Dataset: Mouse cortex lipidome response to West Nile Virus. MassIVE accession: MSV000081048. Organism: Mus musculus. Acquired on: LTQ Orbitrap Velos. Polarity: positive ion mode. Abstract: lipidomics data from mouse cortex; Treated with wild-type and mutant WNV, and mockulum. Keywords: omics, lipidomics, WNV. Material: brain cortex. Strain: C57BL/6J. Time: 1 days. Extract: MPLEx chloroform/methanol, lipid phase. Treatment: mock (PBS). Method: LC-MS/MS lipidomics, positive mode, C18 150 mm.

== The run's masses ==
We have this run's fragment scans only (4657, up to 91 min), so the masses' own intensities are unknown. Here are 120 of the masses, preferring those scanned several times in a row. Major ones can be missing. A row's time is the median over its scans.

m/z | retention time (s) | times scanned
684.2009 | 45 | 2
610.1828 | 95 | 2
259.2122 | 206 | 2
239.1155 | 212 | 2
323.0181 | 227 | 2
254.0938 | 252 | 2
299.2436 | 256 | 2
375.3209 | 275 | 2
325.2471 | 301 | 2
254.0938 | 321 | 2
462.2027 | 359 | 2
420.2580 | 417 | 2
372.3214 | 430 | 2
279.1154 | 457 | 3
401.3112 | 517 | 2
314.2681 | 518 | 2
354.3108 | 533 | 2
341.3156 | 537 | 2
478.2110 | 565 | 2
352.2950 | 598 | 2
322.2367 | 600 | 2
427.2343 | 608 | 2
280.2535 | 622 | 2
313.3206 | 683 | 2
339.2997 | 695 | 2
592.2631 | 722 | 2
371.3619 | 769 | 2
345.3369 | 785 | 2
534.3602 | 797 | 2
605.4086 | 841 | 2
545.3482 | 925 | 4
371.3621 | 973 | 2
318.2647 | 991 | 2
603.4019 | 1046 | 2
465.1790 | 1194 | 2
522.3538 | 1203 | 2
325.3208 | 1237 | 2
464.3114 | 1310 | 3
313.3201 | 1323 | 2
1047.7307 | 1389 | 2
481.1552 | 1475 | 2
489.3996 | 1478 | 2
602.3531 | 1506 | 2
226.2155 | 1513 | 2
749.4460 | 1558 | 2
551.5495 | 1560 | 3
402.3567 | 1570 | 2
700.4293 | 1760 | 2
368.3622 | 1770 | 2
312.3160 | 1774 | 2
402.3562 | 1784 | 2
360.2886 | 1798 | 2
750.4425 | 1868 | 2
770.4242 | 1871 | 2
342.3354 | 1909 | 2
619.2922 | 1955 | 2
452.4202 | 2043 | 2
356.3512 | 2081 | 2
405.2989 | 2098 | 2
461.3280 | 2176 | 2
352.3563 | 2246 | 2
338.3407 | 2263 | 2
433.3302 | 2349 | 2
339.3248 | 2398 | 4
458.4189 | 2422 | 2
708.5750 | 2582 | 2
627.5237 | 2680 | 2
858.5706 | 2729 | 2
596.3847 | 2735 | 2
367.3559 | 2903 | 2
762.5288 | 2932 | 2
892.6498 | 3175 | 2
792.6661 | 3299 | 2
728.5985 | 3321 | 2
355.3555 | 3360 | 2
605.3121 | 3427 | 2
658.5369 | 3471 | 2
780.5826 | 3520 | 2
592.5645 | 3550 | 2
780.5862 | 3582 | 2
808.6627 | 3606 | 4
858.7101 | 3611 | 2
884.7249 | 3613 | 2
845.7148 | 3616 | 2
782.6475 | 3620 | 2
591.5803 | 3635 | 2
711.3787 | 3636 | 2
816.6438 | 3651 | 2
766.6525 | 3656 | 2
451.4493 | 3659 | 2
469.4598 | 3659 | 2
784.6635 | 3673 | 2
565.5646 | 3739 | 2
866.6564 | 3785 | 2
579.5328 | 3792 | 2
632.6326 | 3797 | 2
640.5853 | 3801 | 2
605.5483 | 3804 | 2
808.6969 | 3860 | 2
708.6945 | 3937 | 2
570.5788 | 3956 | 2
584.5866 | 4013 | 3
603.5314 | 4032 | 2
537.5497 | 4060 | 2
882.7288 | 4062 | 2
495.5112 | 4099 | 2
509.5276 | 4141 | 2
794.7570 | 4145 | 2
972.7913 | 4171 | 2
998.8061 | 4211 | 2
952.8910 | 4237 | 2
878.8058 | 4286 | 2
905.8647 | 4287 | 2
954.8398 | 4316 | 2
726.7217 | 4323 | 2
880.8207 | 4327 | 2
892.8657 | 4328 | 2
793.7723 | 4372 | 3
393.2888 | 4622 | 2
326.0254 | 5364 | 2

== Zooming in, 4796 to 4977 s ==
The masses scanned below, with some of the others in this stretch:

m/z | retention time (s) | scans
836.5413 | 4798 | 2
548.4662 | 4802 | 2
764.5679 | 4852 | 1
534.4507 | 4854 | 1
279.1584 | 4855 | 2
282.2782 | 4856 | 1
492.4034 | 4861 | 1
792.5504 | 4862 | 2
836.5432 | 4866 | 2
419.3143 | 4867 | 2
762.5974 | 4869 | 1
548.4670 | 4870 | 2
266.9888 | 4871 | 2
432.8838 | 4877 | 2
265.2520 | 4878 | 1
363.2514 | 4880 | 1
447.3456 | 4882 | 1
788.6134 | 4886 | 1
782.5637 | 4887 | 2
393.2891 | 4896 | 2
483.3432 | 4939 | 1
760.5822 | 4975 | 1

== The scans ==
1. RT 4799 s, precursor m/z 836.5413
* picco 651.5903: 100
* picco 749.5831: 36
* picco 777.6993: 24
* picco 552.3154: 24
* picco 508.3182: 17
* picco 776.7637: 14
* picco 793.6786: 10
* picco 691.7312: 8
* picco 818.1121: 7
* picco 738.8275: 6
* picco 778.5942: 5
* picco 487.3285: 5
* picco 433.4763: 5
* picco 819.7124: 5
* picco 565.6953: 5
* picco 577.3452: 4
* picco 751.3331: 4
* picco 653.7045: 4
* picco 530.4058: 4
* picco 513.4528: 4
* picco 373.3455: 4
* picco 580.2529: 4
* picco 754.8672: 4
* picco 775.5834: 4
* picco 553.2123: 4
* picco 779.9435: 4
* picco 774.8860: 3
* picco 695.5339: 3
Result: Ion formula probably C46H79NO10P+.

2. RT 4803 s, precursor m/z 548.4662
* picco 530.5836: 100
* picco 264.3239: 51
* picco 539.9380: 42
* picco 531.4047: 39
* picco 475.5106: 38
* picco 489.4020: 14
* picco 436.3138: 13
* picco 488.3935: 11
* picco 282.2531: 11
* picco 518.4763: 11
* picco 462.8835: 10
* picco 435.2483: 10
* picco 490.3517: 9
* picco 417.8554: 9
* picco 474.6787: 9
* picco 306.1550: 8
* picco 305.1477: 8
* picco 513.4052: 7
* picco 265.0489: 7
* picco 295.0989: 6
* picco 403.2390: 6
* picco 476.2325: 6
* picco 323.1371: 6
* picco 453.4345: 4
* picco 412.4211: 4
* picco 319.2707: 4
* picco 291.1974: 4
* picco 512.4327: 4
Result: Composition C34H62NO4+; not identified further. A better scan would help confirm this. Much of the strong signal is not assigned to this ion.

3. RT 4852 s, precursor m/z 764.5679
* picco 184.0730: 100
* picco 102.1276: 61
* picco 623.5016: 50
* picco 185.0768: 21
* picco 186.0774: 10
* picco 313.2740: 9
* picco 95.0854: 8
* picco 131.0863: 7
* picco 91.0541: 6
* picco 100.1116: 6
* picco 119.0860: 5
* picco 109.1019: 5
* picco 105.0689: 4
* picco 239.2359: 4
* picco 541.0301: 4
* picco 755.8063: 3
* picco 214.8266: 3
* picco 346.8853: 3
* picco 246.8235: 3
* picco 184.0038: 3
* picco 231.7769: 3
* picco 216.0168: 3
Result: Fragments with one fitting formula: 102.1276 C6H16N+, 100.1116 C6H14N+, 95.0854 C7H11+, 91.0541 C7H7+.

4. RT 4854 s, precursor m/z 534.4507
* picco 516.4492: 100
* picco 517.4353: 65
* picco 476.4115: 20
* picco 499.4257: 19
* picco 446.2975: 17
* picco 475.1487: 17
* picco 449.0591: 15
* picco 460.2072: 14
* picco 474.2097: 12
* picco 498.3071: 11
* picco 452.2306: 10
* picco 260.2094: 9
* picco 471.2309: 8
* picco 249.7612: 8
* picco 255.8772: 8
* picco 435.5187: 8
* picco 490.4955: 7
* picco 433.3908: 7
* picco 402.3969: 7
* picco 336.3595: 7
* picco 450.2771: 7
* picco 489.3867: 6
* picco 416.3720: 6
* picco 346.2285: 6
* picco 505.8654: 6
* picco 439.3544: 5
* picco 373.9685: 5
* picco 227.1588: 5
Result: Ion formula probably C33H60NO4+. Much of the strong signal is not assigned to this ion.

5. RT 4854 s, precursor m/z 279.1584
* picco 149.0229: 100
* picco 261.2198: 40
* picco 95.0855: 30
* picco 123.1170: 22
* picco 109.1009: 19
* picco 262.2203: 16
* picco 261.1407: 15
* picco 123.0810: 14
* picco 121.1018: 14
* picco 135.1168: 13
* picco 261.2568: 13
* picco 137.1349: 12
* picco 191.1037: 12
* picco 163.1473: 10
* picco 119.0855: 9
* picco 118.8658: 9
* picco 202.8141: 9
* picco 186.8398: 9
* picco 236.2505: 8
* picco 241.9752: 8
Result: Ion C16H23O4+, likely [M+H]+ of C16H22O4; structure open. A better scan would help confirm this. (p = 0.92).
Fragment ions:
  95.0855: C7H11+
  109.1009: C8H13+
  119.0855: C9H11+
  121.1018: C9H13+
  123.0810: C8H11O+
  123.1170: C9H15+
  135.1168: C10H15+
  149.0229: C8H5O3+
  163.1473: C12H19+

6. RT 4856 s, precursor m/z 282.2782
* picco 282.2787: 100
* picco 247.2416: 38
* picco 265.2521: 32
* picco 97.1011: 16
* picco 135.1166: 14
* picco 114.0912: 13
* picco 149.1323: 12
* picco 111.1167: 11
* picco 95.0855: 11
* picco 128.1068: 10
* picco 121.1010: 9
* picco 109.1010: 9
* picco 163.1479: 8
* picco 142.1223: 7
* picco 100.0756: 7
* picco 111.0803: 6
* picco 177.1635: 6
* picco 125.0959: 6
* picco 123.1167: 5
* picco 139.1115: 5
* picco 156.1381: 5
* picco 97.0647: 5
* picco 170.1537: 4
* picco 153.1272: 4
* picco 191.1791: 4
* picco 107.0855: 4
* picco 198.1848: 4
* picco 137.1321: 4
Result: A weak lead: FA 18:1 amide, C18H35NO, [M+H]+. (p = 0.53).
Fragment ions:
  95.0855: C7H11+
  97.0647: C6H9O+
  97.1011: C7H13+
  100.0756: C5H10NO+
  107.0855: C8H11+
  109.1010: C8H13+
  111.0803: C7H11O+
  111.1167: C8H15+
  114.0912: C6H12NO+
  121.1010: C9H13+
  123.1167: C9H15+
  125.0959: C8H13O+
  128.1068: C7H14NO+
  135.1166: C10H15+
  137.1321: C10H17+
  139.1115: C9H15O+
  142.1223: C8H16NO+
  149.1323: C11H17+
  153.1272: C10H17O+
  156.1381: C9H18NO+
  170.1537: C10H20NO+
  198.1848: C12H24NO+ loss of C6H12
  247.2416: C18H31+ loss of H2O + NH3
  265.2521: C18H33O+ loss of NH3
  282.2787: precursor

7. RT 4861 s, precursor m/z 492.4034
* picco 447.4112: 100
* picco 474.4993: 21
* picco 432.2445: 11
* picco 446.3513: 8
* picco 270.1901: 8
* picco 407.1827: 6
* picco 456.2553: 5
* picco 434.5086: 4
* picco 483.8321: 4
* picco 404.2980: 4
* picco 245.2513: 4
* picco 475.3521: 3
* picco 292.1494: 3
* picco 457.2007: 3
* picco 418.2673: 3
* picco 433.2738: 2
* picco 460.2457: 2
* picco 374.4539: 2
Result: Ion formula probably C30H54NO4+. A better scan would help confirm this.

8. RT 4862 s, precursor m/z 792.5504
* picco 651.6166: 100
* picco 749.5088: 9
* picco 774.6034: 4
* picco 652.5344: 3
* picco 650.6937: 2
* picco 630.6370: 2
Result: Composition C45H79NO8P+; not identified further. A better scan would help confirm this. Much of the strong signal is not assigned to this ion.

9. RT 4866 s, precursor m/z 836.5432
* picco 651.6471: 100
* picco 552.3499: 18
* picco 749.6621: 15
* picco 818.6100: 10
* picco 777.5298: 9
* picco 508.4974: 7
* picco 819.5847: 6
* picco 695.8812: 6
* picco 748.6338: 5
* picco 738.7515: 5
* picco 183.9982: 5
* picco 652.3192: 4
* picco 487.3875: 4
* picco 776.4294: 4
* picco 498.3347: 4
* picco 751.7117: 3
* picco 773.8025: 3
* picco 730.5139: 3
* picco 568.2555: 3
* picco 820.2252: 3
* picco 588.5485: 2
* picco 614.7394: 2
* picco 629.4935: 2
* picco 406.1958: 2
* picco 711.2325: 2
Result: Ion formula probably C46H79NO10P+. A better scan would help confirm this.

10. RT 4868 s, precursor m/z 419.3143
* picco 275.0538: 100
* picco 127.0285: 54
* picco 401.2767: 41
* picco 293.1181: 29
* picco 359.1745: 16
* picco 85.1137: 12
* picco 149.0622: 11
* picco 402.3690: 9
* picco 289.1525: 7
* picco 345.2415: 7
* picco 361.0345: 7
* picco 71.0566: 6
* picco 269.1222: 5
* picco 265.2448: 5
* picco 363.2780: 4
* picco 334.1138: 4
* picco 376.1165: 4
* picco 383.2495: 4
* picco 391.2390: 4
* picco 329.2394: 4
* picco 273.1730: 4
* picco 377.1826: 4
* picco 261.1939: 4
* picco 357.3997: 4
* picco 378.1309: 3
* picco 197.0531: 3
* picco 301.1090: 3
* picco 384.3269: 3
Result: Ion formula probably C26H43O4+. A better scan would help confirm this. Much of the strong signal is not assigned to this ion.

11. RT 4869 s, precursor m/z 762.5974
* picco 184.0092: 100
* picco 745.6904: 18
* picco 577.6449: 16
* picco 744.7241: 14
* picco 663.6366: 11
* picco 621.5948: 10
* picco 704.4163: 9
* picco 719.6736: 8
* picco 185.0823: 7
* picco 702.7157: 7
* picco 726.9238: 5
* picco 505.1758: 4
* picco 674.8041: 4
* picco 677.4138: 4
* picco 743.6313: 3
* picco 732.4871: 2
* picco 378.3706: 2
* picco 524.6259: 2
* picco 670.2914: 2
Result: Ion formula probably C42H85NO8P+.

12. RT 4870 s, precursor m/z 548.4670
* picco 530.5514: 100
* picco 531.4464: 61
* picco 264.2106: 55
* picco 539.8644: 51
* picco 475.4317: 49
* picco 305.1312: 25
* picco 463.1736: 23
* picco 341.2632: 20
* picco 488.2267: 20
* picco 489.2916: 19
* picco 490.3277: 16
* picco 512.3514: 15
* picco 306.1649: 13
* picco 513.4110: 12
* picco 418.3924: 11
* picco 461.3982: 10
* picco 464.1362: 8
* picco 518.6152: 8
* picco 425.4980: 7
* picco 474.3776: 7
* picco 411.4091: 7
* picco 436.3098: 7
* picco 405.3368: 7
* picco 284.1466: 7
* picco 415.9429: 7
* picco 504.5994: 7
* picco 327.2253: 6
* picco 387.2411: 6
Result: Ion formula probably C34H62NO4+. A better scan would help confirm this.

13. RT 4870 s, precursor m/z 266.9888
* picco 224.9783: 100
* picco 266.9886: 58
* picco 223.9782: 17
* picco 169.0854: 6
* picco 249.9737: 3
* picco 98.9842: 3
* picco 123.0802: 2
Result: Likely inorganic or metal-containing ion. (p = 0.80)

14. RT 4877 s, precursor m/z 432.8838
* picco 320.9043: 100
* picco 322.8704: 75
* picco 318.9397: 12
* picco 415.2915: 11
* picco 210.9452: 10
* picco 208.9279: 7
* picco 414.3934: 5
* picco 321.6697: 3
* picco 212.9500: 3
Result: Likely inorganic or metal-containing ion. A better scan would help confirm this. (p = 0.78)

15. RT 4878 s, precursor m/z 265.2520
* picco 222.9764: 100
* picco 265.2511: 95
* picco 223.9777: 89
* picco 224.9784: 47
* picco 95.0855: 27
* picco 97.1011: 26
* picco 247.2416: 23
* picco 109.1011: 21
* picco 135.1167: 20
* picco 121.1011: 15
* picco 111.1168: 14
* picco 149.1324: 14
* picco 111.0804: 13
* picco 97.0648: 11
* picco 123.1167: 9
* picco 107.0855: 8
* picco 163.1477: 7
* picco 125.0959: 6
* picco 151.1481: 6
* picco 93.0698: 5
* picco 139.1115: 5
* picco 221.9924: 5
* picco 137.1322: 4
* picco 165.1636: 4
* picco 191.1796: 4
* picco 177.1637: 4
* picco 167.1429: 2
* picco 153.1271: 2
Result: Composition C18H33O+; not identified further.

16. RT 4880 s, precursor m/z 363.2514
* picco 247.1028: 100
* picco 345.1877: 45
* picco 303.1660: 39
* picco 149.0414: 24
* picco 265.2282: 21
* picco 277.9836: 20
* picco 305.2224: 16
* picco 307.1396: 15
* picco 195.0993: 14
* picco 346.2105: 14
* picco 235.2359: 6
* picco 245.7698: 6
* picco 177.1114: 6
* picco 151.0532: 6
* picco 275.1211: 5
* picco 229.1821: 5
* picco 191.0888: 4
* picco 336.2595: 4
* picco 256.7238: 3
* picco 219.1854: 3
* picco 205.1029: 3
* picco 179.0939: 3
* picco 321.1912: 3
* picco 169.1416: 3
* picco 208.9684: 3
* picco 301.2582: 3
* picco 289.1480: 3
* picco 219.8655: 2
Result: Composition C22H35O4+; not identified further. A better scan would help confirm this. Much of the strong signal is not assigned to this ion.

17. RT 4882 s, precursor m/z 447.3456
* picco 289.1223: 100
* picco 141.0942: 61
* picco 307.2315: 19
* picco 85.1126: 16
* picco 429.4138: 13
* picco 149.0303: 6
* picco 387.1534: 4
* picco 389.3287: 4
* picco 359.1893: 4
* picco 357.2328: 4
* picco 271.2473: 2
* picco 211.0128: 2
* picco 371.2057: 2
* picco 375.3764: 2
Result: Ion formula probably C28H47O4+. Much of the strong signal is not assigned to this ion.

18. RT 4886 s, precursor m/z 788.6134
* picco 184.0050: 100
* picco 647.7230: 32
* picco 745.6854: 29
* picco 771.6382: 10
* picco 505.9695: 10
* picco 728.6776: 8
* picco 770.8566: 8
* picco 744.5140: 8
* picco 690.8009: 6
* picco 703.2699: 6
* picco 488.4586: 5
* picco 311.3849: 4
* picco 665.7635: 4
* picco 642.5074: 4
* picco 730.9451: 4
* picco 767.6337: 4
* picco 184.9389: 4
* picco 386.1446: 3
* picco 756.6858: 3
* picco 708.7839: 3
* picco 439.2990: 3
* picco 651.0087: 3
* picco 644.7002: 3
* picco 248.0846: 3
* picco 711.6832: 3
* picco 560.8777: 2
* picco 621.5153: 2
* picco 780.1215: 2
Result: Ion formula probably C44H87NO8P+.

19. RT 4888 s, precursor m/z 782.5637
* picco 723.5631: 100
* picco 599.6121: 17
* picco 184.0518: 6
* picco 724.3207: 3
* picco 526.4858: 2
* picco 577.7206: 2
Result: Composition C42H82NNaO8P+; not identified further. A better scan would help confirm this.

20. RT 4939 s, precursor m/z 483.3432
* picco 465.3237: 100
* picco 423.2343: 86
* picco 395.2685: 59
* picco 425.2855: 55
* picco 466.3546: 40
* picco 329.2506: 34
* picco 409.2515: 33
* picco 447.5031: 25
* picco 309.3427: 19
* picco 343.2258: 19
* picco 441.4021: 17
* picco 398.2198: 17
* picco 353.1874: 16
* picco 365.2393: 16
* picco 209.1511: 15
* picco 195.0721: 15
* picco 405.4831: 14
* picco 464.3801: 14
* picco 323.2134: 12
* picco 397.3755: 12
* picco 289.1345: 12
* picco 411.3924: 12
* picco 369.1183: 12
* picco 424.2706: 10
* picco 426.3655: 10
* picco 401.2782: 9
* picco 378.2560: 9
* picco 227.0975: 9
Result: Ion formula probably C29H48NaO4+. Another ion of the same compound would help confirm this.

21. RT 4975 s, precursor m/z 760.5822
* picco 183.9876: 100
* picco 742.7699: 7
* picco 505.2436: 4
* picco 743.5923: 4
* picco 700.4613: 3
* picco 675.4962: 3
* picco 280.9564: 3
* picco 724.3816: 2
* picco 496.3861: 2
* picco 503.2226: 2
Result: Composition C42H83NO8P+; not identified further.

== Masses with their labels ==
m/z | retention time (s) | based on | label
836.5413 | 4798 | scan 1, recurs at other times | tentatively C46H79NO10P+ (perhaps background, or a peak's tail)
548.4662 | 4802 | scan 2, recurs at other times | probably C34H62NO4+ (the spectrum may be mixed) (perhaps background, or a peak's tail)
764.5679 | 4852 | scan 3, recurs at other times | not assigned (perhaps background, or a peak's tail)
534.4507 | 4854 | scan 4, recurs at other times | tentatively C33H60NO4+ (the spectrum may be mixed) (perhaps background, or a peak's tail)
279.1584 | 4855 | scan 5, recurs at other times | probably C16H22O4 [M+H]+ (perhaps background, or a peak's tail)
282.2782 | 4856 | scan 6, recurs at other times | tentatively FA 18:1 amide, C18H35NO [M+H]+, usually a lab contaminant (perhaps background, or a peak's tail)
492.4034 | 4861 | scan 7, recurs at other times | tentatively C30H54NO4+ (perhaps background, or a peak's tail)
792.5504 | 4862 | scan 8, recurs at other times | probably C45H79NO8P+ (the spectrum may be mixed) (perhaps background, or a peak's tail)
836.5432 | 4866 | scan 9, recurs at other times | tentatively C46H79NO10P+ (perhaps background, or a peak's tail)
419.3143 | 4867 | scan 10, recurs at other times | tentatively C26H43O4+ (the spectrum may be mixed) (perhaps background, or a peak's tail)
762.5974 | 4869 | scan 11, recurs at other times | tentatively C42H85NO8P+ (perhaps background, or a peak's tail)
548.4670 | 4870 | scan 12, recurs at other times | tentatively C34H62NO4+ (perhaps background, or a peak's tail)
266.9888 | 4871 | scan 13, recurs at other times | probably an inorganic or metal-containing ion (perhaps background, or a peak's tail)
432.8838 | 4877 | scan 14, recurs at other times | probably an inorganic or metal-containing ion (perhaps background, or a peak's tail)
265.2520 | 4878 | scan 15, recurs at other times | probably C18H33O+ (perhaps background, or a peak's tail)
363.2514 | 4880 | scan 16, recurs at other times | probably C22H35O4+ (the spectrum may be mixed) (perhaps background, or a peak's tail)
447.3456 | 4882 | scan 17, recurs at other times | tentatively C28H47O4+ (the spectrum may be mixed) (perhaps background, or a peak's tail)
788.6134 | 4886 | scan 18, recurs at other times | tentatively C44H87NO8P+ (perhaps background, or a peak's tail)
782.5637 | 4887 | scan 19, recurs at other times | probably C42H82NNaO8P+ (perhaps background, or a peak's tail)
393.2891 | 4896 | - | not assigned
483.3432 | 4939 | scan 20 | tentatively C29H48NaO4+
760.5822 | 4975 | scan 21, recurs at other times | probably C42H83NO8P+ (perhaps background, or a peak's tail)